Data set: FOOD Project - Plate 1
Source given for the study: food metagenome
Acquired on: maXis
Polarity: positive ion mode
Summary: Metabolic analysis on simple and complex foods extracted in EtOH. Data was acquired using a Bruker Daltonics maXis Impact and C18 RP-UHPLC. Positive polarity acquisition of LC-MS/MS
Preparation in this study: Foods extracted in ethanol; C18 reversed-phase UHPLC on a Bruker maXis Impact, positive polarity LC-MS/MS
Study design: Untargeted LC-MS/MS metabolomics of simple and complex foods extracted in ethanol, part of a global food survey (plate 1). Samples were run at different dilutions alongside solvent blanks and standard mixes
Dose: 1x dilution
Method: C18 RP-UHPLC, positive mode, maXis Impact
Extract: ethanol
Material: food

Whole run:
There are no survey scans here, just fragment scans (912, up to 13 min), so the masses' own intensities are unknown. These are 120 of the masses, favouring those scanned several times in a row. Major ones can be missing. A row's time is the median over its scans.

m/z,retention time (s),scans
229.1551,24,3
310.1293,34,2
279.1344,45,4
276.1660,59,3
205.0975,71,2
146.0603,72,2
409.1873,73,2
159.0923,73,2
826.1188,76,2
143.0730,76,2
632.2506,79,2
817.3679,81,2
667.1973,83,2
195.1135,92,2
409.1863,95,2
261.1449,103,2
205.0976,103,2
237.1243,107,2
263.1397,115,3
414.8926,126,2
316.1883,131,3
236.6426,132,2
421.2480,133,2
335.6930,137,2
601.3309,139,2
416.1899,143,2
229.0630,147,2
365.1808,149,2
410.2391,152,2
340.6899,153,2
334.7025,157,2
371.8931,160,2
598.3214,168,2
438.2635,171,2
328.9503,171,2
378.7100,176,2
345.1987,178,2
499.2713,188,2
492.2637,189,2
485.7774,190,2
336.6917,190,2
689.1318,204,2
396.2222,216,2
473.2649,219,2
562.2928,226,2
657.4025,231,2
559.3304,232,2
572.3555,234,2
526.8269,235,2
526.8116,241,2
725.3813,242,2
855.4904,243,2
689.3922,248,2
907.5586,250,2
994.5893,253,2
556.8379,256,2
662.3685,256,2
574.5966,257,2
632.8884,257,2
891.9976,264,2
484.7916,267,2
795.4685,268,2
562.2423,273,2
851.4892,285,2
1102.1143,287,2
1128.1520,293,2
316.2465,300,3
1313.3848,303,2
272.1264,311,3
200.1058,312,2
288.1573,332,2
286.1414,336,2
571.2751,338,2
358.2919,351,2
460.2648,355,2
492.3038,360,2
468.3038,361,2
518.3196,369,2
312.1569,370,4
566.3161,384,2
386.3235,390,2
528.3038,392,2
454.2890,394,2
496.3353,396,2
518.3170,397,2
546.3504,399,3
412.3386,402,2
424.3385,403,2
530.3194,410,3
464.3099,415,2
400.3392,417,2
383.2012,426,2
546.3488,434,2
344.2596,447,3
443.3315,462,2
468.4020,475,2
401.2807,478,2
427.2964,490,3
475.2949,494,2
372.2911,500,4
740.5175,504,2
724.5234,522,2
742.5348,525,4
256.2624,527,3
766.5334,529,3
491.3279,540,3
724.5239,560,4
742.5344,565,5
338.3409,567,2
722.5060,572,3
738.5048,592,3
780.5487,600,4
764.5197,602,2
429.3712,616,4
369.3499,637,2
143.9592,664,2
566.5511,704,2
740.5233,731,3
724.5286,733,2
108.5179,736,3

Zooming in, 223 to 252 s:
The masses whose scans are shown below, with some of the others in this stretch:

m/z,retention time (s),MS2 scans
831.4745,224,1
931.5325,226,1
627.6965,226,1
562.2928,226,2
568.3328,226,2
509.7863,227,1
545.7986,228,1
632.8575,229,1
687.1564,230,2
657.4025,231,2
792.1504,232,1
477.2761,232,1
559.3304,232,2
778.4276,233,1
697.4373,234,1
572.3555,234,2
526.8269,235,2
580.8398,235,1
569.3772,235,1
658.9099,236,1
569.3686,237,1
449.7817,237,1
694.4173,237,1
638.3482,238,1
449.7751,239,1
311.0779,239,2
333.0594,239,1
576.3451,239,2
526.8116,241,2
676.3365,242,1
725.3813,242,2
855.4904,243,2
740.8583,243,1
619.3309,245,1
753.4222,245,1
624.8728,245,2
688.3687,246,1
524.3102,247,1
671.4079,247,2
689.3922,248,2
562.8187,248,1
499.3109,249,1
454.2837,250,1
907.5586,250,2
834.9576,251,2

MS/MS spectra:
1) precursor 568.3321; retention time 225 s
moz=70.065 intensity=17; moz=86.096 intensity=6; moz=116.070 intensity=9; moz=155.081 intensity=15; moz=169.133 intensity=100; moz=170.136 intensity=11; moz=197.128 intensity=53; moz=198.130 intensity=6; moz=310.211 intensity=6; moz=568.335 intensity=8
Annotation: Low-mass fragments fit 116.070 C5H10NO2+, 86.096 C5H12N+, 70.065 C4H8N+.

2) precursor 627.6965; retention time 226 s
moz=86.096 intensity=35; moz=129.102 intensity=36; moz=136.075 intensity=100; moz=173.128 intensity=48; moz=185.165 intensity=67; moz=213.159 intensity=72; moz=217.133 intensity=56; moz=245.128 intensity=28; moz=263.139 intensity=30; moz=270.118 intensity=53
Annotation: Low-mass fragments fit 86.096 C5H12N+.

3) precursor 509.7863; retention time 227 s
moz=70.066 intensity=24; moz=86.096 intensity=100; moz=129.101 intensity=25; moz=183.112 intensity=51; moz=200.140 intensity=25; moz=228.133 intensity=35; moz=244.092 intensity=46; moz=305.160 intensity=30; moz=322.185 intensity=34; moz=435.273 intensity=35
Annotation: Low-mass fragments fit 86.096 C5H12N+, 70.066 C4H8N+.

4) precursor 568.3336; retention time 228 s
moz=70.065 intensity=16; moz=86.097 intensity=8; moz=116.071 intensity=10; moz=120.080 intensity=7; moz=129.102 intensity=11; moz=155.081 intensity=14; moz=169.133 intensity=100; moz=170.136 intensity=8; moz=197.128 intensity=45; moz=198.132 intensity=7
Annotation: Low-mass fragments fit 116.071 C5H10NO2+, 86.097 C5H12N+, 70.065 C4H8N+.

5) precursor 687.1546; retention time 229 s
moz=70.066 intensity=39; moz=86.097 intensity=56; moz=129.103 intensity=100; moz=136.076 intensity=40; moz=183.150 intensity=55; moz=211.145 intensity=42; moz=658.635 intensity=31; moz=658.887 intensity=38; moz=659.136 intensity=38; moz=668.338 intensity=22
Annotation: Low-mass fragments fit 86.097 C5H12N+, 70.066 C4H8N+.

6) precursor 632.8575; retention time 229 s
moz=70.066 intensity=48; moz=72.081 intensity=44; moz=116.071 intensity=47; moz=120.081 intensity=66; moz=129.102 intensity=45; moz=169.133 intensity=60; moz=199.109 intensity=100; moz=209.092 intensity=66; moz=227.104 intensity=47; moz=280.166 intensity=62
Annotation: Low-mass fragments fit 116.071 C5H10NO2+, 72.081 C4H10N+, 70.066 C4H8N+.

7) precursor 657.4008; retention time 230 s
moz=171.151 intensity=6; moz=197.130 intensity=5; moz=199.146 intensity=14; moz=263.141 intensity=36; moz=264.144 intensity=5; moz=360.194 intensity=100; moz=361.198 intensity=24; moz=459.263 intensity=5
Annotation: [M+H]+ of C34H52N6O7; probably CC(C)C(N)C(=O)NC(C(=O)NC(C(=O)N1CCCC1C(=O)N1CCCC1C(=O)NC(Cc1ccccc1)C(=O)O)C(C)C)C(C)C or a near isomer. (p = 0.72). Class: Polypeptides.
Peaks: 459.263 C24H35N4O5+; 360.194 C24H26NO2+; 263.141 C19H19O+; 199.146 C15H19+; 197.130 C15H17+

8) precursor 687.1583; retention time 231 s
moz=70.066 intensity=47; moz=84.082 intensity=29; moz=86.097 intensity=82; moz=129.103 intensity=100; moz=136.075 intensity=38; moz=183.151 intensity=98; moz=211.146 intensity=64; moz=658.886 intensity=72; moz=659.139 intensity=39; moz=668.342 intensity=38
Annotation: Low-mass fragments fit 86.097 C5H12N+, 84.082 C5H10N+, 70.066 C4H8N+.

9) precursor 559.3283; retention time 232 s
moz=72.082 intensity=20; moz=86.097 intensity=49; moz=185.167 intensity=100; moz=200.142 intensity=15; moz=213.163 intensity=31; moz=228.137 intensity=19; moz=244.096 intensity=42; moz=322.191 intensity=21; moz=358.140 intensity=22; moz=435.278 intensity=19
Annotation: Low-mass fragments fit 86.097 C5H12N+, 72.082 C4H10N+.

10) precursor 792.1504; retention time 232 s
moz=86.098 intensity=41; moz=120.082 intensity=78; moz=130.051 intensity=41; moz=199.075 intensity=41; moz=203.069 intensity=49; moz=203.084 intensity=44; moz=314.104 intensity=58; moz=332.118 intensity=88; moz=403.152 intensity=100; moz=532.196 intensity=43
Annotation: Low-mass fragments fit 86.098 C5H12N+.

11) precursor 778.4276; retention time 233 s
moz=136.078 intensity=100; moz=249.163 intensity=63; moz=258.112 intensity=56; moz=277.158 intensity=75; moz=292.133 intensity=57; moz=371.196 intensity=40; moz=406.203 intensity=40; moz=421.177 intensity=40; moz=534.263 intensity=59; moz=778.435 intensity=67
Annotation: Not annotated.

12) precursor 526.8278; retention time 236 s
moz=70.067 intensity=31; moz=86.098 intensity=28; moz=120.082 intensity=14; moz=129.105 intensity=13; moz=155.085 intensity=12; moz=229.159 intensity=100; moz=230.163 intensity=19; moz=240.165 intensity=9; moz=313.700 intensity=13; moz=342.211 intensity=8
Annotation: Low-mass fragments fit 86.098 C5H12N+.

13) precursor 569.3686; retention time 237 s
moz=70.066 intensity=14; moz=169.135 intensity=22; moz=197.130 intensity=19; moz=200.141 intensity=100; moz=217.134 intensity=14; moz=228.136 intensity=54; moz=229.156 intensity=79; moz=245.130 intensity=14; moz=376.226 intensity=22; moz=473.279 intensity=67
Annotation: C27H49N6O7+; most likely C27H48N6O7 as [M+H]+. No structure assigned. (p = 0.87). Class: Polypeptides.
Peaks: 473.279 C24H37N6O4+; 245.130 C19H17+; 228.136 C15H18NO+; 217.134 C13H17N2O+; 200.141 C14H18N+; 197.130 C15H17+; 70.066 C4H8N+

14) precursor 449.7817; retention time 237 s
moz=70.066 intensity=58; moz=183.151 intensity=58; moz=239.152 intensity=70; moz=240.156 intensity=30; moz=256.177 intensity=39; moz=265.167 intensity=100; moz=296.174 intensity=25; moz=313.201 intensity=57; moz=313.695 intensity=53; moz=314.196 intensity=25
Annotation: Low-mass fragments fit 70.066 C4H8N+.

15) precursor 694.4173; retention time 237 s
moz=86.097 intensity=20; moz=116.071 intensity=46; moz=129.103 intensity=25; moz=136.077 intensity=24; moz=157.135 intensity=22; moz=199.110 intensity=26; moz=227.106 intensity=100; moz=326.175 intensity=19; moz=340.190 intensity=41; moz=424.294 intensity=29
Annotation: Low-mass fragments fit 116.071 C5H10NO2+, 86.097 C5H12N+.

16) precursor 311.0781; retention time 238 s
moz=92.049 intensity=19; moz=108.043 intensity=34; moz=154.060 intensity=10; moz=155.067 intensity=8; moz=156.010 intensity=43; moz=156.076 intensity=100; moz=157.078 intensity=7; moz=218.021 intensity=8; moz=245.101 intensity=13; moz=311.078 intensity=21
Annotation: Likely Sulfadimethoxine, COc1cc(NS(=O)(=O)c2ccc(N)cc2)nc(OC)n1 (C12H14N4O4S, [M+H]+). (p = 0.79). Class: Benzene and substituted derivatives.
Peaks: 311.078 precursor; 245.101 C12H13N4O2+ (loss of H2O2S); 218.021 C6H8N3O4S+ (piece *S(=O)(=O)Nc1cc(OC)nc(OC)n1); 156.076 C6H10N3O2+ (piece *Nc1cc(OC)nc(OC)n1); 156.010 C6H6NO2S+ (piece *S(=O)(=O)c1ccc(N)cc1); 154.060 C6H8N3O2+ (piece *Nc1cc(OC)nc(OC)n1); 108.043 C6H6NO+; 92.049 C6H6N+ (piece *c1ccc(N)cc1)
Ranked candidates for C12H14N4O4S [M+H]+: Sulfadimethoxine, COc1cc(NS(=O)(=O)c2ccc(N)cc2)nc(OC)n1 (0.79); sulphamoprine, COc1cc(OC)nc(NS(=O)(=O)c2ccc(N)cc2)n1 (0.09); Sulfadoxine, COc1ncnc(NS(=O)(=O)c2ccc(N)cc2)c1OC (0.05); not listed (0.07)

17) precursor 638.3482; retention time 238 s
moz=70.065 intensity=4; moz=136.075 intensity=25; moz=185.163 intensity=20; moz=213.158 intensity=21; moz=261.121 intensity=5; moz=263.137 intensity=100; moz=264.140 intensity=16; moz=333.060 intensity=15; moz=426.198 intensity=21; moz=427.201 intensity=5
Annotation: C34H48N5O7+; most likely C34H47N5O7 as [M+H]+. No structure assigned. This scan alone may not settle the call. (p = 0.79).
Peaks: 263.137 C14H19N2O3+; 261.121 C14H17N2O3+; 213.158 C11H21N2O2+; 185.163 C10H21N2O+; 136.075 C8H10NO+; 70.065 C4H8N+

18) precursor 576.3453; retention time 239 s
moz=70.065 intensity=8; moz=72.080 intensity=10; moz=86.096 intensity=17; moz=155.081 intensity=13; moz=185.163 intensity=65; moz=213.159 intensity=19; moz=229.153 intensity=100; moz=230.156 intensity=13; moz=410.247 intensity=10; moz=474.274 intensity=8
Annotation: Low-mass fragments fit 86.096 C5H12N+, 72.080 C4H10N+, 70.065 C4H8N+.

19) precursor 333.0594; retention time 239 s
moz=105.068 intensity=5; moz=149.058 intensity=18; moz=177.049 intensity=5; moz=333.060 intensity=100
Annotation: Appears at about the same time as scan 16, and together they fit one molecule, C12H14N4O4S, as [M+H]+ there and [M+Na]+ here. Likely Sulfadimethoxine, COc1cc(NS(=O)(=O)c2ccc(N)cc2)nc(OC)n1 (C12H14N4O4S, [M+Na]+). (p = 0.74) Class: Benzene and substituted derivatives. This ion alone may not settle the call.

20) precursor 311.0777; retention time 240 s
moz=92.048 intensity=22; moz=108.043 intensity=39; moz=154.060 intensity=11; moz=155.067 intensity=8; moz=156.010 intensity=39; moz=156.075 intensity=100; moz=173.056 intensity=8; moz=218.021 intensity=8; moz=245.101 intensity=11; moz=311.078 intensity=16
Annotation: Likely Sulfadimethoxine, COc1cc(NS(=O)(=O)c2ccc(N)cc2)nc(OC)n1 (C12H14N4O4S, [M+H]+). (p = 0.79). Class: Benzene and substituted derivatives.
Peaks: 311.078 precursor; 245.101 C12H13N4O2+ (loss of H2O2S); 173.056 C6H9N2O4+; 156.075 C6H10N3O2+ (piece *Nc1cc(OC)nc(OC)n1); 156.010 C6H6NO2S+ (piece *S(=O)(=O)c1ccc(N)cc1); 154.060 C6H8N3O2+ (piece *Nc1cc(OC)nc(OC)n1); 108.043 C6H6NO+; 92.048 C6H6N+ (piece *c1ccc(N)cc1)
Ranked candidates for C12H14N4O4S [M+H]+: Sulfadimethoxine, COc1cc(NS(=O)(=O)c2ccc(N)cc2)nc(OC)n1 (0.79); sulphamoprine, COc1cc(OC)nc(NS(=O)(=O)c2ccc(N)cc2)n1 (0.09); Sulfadoxine, COc1ncnc(NS(=O)(=O)c2ccc(N)cc2)c1OC (0.05); not listed (0.07)

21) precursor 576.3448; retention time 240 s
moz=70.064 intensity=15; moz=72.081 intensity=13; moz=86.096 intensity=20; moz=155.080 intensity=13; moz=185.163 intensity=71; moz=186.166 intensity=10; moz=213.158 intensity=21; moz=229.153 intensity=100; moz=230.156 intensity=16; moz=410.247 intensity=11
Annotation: Low-mass fragments fit 86.096 C5H12N+, 72.081 C4H10N+, 70.064 C4H8N+.

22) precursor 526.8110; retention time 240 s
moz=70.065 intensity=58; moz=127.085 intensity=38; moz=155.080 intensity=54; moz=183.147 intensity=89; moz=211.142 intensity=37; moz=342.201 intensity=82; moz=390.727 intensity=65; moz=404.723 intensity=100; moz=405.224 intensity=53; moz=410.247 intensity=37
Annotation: Low-mass fragments fit 70.065 C4H8N+.

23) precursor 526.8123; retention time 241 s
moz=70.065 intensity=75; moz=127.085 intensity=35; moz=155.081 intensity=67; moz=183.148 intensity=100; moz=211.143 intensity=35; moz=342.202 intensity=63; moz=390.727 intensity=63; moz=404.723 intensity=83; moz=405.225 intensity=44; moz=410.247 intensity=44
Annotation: Low-mass fragments fit 70.065 C4H8N+.

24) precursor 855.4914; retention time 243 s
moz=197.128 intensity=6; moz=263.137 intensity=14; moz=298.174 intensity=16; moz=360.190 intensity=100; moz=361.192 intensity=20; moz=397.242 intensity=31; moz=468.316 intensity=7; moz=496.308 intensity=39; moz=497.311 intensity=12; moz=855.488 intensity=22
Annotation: Tentatively CC(C)C(NC(=O)C(NC(=O)C1CCCN1C(=O)C(N)C(C)O)C(C)C)C(=O)NC(C(=O)N1CCCC1C(=O)N1CCCC1C(=O)NC(Cc1ccccc1)C(=O)O)C(C)C or a related isomer (C43H66N8O10, [M+H]+). (p = 0.60). Class: Polypeptides.
Peaks: 855.488 precursor; 197.128 C10H17N2O2+

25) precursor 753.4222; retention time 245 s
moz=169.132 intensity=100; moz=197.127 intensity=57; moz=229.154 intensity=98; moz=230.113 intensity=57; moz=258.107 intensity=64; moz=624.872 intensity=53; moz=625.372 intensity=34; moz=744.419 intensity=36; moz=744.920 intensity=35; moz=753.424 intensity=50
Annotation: No annotation.

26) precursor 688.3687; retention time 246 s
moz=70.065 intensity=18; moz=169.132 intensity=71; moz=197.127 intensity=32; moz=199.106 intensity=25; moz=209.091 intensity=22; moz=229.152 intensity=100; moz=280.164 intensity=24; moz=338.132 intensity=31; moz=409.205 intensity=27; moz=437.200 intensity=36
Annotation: Low-mass fragments fit 70.065 C4H8N+.

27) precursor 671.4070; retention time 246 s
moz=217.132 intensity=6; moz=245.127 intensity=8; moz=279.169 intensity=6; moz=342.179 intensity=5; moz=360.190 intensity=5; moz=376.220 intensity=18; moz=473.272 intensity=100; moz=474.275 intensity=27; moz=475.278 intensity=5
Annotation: Tentatively CC(C)CC(NC(=O)C(Cc1ccccc1)NC(=O)C1CCCN1C(=O)C1CCCN1C(=O)C(NC(=O)C(N)C(C)C)C(C)C)C(=O)O or a related isomer (C35H54N6O7, [M+H]+). (p = 0.58). Class: Polypeptides.
Peaks: 279.169 C15H23N2O3+; 245.127 C14H17N2O2+; 217.132 C13H17N2O+

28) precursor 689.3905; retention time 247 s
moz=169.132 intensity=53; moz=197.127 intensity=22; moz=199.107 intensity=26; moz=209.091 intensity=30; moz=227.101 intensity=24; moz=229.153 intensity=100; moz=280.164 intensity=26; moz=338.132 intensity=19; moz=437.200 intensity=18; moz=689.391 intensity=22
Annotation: Unknown.

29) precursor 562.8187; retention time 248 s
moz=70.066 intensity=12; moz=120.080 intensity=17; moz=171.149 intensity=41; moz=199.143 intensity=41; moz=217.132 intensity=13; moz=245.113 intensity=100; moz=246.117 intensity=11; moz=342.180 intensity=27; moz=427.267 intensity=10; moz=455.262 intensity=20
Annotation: Low-mass fragments fit 70.066 C4H8N+.

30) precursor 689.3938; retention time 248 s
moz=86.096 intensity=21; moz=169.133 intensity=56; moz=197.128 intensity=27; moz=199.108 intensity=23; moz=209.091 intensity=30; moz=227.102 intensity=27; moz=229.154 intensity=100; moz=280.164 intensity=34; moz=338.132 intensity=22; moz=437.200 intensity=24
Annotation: Low-mass fragments fit 86.096 C5H12N+.

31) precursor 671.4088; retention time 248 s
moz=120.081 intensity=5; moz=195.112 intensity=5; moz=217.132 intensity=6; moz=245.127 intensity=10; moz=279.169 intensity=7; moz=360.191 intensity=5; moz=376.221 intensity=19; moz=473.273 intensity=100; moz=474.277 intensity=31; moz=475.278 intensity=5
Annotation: Tentatively CC(C)CC(NC(=O)C(Cc1ccccc1)NC(=O)C1CCCN1C(=O)C1CCCN1C(=O)C(NC(=O)C(N)C(C)C)C(C)C)C(=O)O or a related isomer (C35H54N6O7, [M+H]+). (p = 0.58). Class: Polypeptides.
Peaks: 279.169 C15H23N2O3+; 245.127 C14H17N2O2+; 217.132 C13H17N2O+; 195.112 C10H15N2O2+; 120.081 C8H10N+

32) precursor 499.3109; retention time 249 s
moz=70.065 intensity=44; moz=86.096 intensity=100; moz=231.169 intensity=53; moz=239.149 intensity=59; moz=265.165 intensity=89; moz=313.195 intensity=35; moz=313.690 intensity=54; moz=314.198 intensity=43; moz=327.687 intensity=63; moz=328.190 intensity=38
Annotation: Low-mass fragments fit 86.096 C5H12N+, 70.065 C4H8N+.

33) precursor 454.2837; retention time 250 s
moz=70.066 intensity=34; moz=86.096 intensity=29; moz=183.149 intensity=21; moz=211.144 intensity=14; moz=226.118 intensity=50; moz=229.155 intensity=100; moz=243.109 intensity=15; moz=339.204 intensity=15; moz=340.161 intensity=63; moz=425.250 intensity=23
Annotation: Low-mass fragments fit 86.096 C5H12N+, 70.066 C4H8N+.

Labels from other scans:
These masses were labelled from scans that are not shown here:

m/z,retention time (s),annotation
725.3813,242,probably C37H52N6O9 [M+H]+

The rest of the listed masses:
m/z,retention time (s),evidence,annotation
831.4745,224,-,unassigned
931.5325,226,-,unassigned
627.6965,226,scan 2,unassigned
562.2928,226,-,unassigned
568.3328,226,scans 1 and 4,unassigned
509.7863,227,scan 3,unassigned
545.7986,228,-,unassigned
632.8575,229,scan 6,unassigned
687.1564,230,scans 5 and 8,unassigned
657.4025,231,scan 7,"likely CC(C)C(N)C(=O)NC(C(=O)NC(C(=O)N1CCCC1C(=O)N1CCCC1C(=O)NC(Cc1ccccc1)C(=O)O)C(C)C)C(C)C or an isomer, C34H52N6O7 [M+H]+"
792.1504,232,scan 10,unassigned
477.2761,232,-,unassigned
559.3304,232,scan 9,unassigned
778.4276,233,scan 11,unassigned
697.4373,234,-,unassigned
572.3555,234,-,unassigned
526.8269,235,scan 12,unassigned
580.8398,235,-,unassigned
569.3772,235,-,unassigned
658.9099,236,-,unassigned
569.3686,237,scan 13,probably C27H48N6O7 [M+H]+
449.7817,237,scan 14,unassigned
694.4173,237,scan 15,unassigned
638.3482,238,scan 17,probably C34H47N5O7 [M+H]+
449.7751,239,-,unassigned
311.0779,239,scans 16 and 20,"likely Sulfadimethoxine, C12H14N4O4S [M+H]+, often an added standard"
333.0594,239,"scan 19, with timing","probably [M+Na]+ of the molecule that gives 311.0779 (likely Sulfadimethoxine), often an added standard"
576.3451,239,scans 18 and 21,unassigned
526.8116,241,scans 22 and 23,unassigned
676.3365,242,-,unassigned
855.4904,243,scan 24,"tentatively CC(C)C(NC(=O)C(NC(=O)C1CCCN1C(=O)C(N)C(C)O)C(C)C)C(=O)NC(C(=O)N1CCCC1C(=O)N1CCCC1C(=O)NC(Cc1ccccc1)C(=O)O)C(C)C or an isomer, C43H66N8O10 [M+H]+"
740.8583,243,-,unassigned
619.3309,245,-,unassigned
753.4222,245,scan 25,unassigned
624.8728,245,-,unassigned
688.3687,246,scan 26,unassigned
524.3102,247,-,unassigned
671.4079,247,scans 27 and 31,"tentatively CC(C)CC(NC(=O)C(Cc1ccccc1)NC(=O)C1CCCN1C(=O)C1CCCN1C(=O)C(NC(=O)C(N)C(C)C)C(C)C)C(=O)O or an isomer, C35H54N6O7 [M+H]+"
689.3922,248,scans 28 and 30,unassigned
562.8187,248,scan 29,unassigned
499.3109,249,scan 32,unassigned
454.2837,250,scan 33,unassigned
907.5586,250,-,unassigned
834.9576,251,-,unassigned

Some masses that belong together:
- At 239 s, 2 masses probably come from one molecule, likely Sulfadimethoxine (C12H14N4O4S), often an added standard: 311.0779 [M+H]+ and 333.0594 [M+Na]+.